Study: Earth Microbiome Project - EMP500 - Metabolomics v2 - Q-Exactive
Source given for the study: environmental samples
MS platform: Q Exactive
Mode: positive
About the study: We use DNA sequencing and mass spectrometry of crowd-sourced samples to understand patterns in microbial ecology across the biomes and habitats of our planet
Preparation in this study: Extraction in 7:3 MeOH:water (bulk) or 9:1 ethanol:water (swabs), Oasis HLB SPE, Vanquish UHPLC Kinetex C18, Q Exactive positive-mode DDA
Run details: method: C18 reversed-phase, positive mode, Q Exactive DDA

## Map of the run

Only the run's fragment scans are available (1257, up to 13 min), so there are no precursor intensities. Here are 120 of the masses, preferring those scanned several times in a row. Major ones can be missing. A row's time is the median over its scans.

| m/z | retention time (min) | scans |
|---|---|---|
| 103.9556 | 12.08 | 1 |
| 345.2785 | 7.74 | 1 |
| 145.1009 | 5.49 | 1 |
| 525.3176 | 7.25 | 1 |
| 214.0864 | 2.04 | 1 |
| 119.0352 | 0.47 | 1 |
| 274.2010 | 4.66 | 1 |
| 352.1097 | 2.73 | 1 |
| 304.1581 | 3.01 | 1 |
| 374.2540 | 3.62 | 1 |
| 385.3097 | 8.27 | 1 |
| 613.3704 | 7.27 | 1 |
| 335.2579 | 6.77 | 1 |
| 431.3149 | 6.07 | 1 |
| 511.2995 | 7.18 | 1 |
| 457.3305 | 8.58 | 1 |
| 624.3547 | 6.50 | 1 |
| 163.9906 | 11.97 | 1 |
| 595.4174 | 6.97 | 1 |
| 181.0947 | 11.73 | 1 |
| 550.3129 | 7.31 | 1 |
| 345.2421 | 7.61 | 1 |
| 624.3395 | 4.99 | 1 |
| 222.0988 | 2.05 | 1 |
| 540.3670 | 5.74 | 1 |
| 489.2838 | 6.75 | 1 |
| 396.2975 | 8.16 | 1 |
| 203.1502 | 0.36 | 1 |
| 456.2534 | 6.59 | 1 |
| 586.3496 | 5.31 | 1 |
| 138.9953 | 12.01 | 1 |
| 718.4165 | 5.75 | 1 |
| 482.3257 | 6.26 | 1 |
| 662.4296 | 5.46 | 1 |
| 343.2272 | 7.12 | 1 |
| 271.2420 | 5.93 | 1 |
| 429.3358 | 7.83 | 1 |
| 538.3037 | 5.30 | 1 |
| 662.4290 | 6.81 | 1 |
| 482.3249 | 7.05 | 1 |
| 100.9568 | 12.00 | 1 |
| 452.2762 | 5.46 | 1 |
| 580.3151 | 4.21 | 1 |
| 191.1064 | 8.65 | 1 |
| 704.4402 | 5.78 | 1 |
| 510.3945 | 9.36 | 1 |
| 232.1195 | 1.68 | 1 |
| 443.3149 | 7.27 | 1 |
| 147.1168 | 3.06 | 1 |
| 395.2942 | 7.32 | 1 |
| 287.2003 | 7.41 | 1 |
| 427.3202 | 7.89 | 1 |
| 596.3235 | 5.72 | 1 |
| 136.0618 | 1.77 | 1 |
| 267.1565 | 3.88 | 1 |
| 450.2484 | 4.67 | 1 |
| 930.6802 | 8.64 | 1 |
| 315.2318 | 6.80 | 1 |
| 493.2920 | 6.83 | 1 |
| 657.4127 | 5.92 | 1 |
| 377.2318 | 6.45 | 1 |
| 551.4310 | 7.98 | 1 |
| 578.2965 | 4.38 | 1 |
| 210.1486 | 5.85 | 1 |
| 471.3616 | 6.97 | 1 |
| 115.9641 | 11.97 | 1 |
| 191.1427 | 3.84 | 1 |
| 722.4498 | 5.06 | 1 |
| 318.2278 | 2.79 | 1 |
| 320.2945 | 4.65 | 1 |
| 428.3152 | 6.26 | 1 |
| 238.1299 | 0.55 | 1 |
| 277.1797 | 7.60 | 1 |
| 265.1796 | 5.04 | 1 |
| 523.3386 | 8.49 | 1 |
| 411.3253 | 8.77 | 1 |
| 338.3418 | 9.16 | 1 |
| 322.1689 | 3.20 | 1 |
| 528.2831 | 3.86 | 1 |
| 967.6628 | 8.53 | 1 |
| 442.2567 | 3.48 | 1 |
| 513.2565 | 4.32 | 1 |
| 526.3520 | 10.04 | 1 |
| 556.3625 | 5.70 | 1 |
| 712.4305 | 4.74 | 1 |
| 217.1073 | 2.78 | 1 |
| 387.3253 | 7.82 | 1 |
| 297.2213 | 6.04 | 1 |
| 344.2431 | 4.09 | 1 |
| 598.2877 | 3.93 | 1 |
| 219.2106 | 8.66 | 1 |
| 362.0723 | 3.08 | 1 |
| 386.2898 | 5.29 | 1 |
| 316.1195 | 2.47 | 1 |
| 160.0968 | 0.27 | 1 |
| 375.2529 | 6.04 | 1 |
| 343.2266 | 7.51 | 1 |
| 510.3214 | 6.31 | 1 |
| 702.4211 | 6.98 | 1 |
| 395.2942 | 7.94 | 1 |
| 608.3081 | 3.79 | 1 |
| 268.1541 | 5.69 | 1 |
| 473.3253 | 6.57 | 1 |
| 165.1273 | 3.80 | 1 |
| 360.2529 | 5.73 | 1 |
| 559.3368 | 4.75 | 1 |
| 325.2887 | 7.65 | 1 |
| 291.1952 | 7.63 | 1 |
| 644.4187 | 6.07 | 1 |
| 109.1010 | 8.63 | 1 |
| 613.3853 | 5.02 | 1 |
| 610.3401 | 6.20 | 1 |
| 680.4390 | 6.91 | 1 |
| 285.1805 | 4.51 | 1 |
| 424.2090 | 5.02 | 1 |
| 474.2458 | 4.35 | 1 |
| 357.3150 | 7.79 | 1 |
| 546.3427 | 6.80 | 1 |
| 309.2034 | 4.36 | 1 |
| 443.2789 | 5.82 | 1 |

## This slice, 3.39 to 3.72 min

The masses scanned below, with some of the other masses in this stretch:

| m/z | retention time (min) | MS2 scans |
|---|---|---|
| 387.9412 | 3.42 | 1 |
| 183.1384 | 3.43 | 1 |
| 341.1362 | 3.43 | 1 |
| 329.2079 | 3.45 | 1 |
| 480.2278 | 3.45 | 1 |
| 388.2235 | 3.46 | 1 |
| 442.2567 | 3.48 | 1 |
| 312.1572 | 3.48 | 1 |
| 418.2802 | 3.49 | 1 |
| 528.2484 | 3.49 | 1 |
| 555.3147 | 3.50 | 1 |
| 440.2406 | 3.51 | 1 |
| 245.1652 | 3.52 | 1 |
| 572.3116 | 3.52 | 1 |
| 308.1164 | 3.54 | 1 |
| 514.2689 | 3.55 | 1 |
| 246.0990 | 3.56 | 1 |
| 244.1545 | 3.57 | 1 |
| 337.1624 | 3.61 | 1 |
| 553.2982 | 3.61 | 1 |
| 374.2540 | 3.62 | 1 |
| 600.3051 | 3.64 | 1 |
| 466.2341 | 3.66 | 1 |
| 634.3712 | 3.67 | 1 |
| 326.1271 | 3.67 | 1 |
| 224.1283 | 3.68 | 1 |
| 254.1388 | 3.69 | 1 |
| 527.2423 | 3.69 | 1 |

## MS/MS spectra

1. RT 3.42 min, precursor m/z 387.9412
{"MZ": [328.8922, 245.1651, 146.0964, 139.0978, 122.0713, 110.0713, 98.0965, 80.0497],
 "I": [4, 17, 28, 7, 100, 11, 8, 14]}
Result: Level 3: C11H11Br2N5O | [M+H]+ | Oroidin - CASMI2016 Category 1 - Challenge 7 or isomer | Nc1nc(C=CCNC(=O)c2cc(Br)c(Br)[nH]2)c[nH]1. Class: Carboxylic acids and derivatives.

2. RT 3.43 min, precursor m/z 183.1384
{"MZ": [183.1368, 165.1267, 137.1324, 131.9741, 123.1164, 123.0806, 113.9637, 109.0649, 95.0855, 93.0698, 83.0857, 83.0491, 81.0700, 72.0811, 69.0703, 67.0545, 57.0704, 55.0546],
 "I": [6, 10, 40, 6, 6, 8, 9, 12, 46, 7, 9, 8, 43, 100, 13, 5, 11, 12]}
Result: Losses from the precursor: H2O to 165.1267, CH2O2 to 137.1324. Likely formula C11H18O2 ([M+H]+, ion C11H19O2+). (p = 0.78)

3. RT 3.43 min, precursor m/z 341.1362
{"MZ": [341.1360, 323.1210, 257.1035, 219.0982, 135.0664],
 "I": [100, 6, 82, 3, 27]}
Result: Likely formula C16H16N6O3 ([M+H]+, ion C16H17N6O3+). (p = 0.74).
Ranked candidates for C16H16N6O3 [M+H]+: clathridimine, CN1C(=N)NC(=Nc2nc(Cc3ccc4c(c3)OCO4)cn2C)C1=O: 0.14 | Cc1noc(CNc2ncc(Cc3ccc4c(c3)OCO4)c(N)n2)n1 (in silico): 0.05 | other: 0.81

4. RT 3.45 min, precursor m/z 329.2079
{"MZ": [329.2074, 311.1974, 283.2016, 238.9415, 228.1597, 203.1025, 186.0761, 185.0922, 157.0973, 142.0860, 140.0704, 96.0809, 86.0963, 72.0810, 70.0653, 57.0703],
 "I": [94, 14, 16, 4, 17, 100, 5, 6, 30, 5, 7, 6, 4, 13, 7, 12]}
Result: Losses from the precursor: H2O to 311.1974, CH2O2 to 283.2016. Fragments with one fitting formula: 157.0973 C7H13N2O2+, 140.0704 C7H10NO2+, 72.0810 C4H10N+, 70.0653 C4H8N+, 57.0703 C4H9+. Formula candidates: C16H29N2O5+, score 0.79. The first would be C16H28N2O5 as [M+H]+.

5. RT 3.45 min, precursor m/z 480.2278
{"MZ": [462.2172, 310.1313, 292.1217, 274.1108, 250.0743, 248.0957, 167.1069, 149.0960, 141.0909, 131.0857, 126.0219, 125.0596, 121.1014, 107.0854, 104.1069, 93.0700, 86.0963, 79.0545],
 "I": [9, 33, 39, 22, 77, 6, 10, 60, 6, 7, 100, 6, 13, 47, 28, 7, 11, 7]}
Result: Fragments with one fitting formula: 167.1069 C10H15O2+, 149.0960 C10H13O+, 107.0854 C8H11+, 104.1069 C5H14NO+, 86.0963 C5H12N+.

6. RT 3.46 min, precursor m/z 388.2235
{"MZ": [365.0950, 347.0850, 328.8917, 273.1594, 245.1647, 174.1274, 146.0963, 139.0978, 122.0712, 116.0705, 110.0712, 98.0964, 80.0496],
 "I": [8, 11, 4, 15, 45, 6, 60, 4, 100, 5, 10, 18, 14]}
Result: Fragments with one fitting formula: 146.0963 C10H12N+, 122.0712 C6H8N3+, 110.0712 C5H8N3+, 98.0964 C6H12N+, 80.0496 C5H6N+. Formula candidates: C21H30N3O4+, score 0.15.

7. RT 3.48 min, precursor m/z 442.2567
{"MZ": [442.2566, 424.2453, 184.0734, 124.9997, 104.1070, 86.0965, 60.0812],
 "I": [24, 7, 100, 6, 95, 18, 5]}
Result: Tentatively the lipid LPC 11:0;O (C19H40NO8P, [M+H]+). (p = 0.62)

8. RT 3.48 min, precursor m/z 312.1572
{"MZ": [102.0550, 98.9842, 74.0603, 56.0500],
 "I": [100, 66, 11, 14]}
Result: Fragments with one fitting formula: 102.0550 C4H8NO2+, 74.0603 C3H8NO+, 56.0500 C3H6N+. Formula candidates: C12H27NO6P+, score 0.10.

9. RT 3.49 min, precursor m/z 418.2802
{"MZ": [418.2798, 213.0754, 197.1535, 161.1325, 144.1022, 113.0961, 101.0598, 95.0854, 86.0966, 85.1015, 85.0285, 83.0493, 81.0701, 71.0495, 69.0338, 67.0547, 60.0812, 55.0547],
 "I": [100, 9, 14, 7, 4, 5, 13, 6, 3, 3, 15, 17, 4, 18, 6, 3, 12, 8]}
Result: Tentatively the lipid CAR 14:1;O3 (C21H39NO7, [M+H]+). (p = 0.50)

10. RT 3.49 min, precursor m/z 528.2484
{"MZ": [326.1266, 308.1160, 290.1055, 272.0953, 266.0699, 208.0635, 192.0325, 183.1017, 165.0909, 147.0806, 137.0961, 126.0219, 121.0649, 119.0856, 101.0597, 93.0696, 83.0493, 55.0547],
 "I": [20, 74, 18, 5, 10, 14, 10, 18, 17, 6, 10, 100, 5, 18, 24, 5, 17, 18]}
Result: Fragments with one fitting formula: 137.0961 C9H13O+, 119.0856 C9H11+, 101.0597 C5H9O2+, 83.0493 C5H7O+, 55.0547 C4H7+.

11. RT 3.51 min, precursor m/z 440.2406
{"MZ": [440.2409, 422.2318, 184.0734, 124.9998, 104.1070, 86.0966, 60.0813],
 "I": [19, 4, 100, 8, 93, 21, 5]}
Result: Tentatively the lipid PC 11:0 (C19H38NO8P, [M+H]+). (p = 0.95)

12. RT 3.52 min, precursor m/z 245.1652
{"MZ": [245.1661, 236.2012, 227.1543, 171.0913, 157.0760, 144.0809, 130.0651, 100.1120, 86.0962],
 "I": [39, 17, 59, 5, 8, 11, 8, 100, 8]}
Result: Ion formula C15H21N2O+; adduct and structure open. (p = 0.99)

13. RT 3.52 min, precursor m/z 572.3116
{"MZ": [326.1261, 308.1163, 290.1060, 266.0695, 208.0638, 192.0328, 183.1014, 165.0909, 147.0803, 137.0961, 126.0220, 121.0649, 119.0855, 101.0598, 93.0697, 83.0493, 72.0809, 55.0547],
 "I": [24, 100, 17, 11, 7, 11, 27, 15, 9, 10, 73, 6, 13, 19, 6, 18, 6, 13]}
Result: Fragments with one fitting formula: 137.0961 C9H13O+, 119.0855 C9H11+, 101.0598 C5H9O2+, 83.0493 C5H7O+, 55.0547 C4H7+.

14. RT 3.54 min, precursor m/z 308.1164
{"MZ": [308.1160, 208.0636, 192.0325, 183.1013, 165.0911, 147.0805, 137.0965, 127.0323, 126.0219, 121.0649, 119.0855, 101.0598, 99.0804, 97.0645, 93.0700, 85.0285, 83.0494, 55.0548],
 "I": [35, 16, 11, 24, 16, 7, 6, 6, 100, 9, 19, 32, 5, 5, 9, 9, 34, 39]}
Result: Best ion formula, uncertain: C12H22NO6S+. (p = 0.56)

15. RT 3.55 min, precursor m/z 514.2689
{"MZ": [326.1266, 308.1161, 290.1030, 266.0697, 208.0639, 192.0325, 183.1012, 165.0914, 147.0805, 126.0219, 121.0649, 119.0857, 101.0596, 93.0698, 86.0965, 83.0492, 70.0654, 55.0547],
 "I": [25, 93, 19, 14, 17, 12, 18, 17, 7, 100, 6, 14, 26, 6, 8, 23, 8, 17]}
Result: Fragments with one fitting formula: 165.0914 C10H13O2+, 119.0857 C9H11+, 101.0596 C5H9O2+, 83.0492 C5H7O+, 55.0547 C4H7+.

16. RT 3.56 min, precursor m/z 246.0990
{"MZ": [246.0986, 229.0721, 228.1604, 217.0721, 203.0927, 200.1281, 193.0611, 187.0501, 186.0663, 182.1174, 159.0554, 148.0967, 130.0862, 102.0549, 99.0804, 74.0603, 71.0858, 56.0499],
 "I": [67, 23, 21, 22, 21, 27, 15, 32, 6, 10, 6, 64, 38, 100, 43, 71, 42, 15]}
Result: Losses from the precursor: NH3 to 229.0721, HNCO to 203.0927. Likely formula C11H11N5O2 ([M+H]+, ion C11H12N5O2+). This scan alone may not settle the call. (p = 0.77).
Ranked candidates for C11H11N5O2 [M+H]+: N=C1NC(=O)C(=C2CCNC(=O)c3[nH]ccc32)N1: 0.30 | NC1=NC(=C2CNC(=O)c3[nH]ccc3C2)C(=O)N1: 0.04 | other: 0.66

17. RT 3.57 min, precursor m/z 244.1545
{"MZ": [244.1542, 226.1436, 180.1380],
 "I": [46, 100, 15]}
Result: Ion formula C12H22NO4+; adduct and structure open. (p = 0.99)

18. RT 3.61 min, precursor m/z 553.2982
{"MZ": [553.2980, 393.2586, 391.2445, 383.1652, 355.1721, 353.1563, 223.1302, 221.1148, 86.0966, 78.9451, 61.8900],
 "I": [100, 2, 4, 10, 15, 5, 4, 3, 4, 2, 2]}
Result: Losses from the precursor: C6H10O5 to 391.2445. Fragments with one fitting formula: 86.0966 C5H12N+.

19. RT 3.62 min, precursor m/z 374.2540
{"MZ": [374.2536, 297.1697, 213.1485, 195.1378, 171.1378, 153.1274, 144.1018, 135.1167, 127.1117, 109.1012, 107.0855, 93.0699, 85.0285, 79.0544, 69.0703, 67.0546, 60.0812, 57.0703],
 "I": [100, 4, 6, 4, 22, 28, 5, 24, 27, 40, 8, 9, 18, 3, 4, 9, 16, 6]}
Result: CAR 12:1;O2, C19H35NO6, [M+H]+; acylcarnitine by its class-specific fragments.

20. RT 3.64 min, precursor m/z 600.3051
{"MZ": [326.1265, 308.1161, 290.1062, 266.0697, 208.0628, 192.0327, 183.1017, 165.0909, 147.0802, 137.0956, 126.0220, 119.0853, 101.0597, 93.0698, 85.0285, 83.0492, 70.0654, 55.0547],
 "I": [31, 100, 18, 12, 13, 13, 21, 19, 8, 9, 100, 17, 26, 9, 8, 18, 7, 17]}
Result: Fragments with one fitting formula: 119.0853 C9H11+, 101.0597 C5H9O2+, 93.0698 C7H9+, 83.0492 C5H7O+, 55.0547 C4H7+. Formula candidates: C26H50NO12S+, score 0.78.

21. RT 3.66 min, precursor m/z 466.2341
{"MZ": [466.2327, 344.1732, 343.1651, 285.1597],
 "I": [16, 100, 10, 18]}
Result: Formula candidates: C26H32N3O5+, score 0.25.

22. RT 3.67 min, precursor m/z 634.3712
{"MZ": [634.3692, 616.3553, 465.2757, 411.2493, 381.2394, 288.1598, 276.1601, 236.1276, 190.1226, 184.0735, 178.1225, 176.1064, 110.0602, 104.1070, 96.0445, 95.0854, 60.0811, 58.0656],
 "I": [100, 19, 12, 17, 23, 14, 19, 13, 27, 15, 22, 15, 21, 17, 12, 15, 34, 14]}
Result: Fragments with one fitting formula: 110.0602 C6H8NO+, 104.1070 C5H14NO+, 95.0854 C7H11+, 60.0811 C3H10N+, 58.0656 C3H8N+.

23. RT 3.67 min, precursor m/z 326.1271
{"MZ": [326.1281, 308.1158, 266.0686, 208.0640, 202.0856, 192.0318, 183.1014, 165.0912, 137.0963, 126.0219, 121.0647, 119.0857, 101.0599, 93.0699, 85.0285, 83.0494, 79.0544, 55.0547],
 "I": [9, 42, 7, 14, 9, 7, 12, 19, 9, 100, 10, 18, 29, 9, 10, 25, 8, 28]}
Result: Losses from the precursor: H2O to 308.1158. Likely formula C12H23NO7S ([M+H]+, ion C12H24NO7S+). (p = 0.86) Likely class: Fatty Acyls.

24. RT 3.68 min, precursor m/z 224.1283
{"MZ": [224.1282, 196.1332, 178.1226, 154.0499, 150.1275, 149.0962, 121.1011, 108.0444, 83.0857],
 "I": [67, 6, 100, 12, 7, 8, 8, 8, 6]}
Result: Ion formula C12H18NO3+; adduct and structure open. (p = 1.00) Likely class: Carboxylic acids and derivatives.

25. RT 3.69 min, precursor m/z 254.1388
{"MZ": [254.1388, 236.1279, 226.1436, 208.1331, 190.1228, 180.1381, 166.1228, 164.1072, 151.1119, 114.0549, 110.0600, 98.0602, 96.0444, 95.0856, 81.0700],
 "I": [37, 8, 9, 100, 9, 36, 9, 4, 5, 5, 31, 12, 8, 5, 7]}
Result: Ion formula C13H20NO4+; adduct and structure open. (p = 1.00)

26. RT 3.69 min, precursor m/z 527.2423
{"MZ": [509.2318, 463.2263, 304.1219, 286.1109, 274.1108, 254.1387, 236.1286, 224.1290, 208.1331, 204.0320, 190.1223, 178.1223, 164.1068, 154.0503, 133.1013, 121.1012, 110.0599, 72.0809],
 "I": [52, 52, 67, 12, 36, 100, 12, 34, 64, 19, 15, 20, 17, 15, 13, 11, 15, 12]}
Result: Losses from the precursor: H2O to 509.2318, CH2O2 + H2O to 463.2263. Fragments with one fitting formula: 164.1068 C10H14NO+, 154.0503 C7H8NO3+, 110.0599 C6H8NO+, 72.0809 C4H10N+. Formula candidates: C25H39N2O8S+, score 0.83. The first would be C25H38N2O8S as [M+H]+.

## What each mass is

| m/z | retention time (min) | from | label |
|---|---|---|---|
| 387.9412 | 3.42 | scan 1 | tentatively Oroidin - CASMI2016 Category 1 - Challenge 7 or an isomer, C11H11Br2N5O [M+H]+ |
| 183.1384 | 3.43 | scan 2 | probably C11H18O2 [M+H]+ |
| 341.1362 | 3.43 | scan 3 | probably C16H16N6O3 [M+H]+ |
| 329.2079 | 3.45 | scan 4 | unassigned |
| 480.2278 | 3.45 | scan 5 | unassigned |
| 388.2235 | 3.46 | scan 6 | unassigned |
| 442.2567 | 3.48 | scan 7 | tentatively LPC 11:0;O, C19H40NO8P [M+H]+ |
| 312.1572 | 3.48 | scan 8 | unassigned |
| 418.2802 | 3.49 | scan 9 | tentatively CAR 14:1;O3, C21H39NO7 [M+H]+ |
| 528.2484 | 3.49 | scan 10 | unassigned |
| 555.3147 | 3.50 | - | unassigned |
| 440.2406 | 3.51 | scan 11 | tentatively PC 11:0, C19H38NO8P [M+H]+ |
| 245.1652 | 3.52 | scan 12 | C15H21N2O+ |
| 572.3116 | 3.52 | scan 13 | unassigned |
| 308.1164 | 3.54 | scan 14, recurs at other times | tentatively C12H22NO6S+ (perhaps background, or a peak's tail) |
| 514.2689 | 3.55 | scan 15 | unassigned |
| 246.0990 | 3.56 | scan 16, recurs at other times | probably C11H11N5O2 [M+H]+ (perhaps background, or a peak's tail) |
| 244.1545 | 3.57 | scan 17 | C12H22NO4+ |
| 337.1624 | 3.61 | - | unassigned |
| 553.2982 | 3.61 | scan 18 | unassigned |
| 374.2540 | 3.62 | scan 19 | CAR 12:1;O2, C19H35NO6 [M+H]+ |
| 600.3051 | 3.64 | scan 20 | unassigned |
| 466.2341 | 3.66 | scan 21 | unassigned |
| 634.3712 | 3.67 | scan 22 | unassigned |
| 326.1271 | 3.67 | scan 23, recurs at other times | probably C12H23NO7S [M+H]+ (perhaps background, or a peak's tail) |
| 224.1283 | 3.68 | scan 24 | C12H18NO3+ |
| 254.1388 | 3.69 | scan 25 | C13H20NO4+ |
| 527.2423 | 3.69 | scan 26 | unassigned |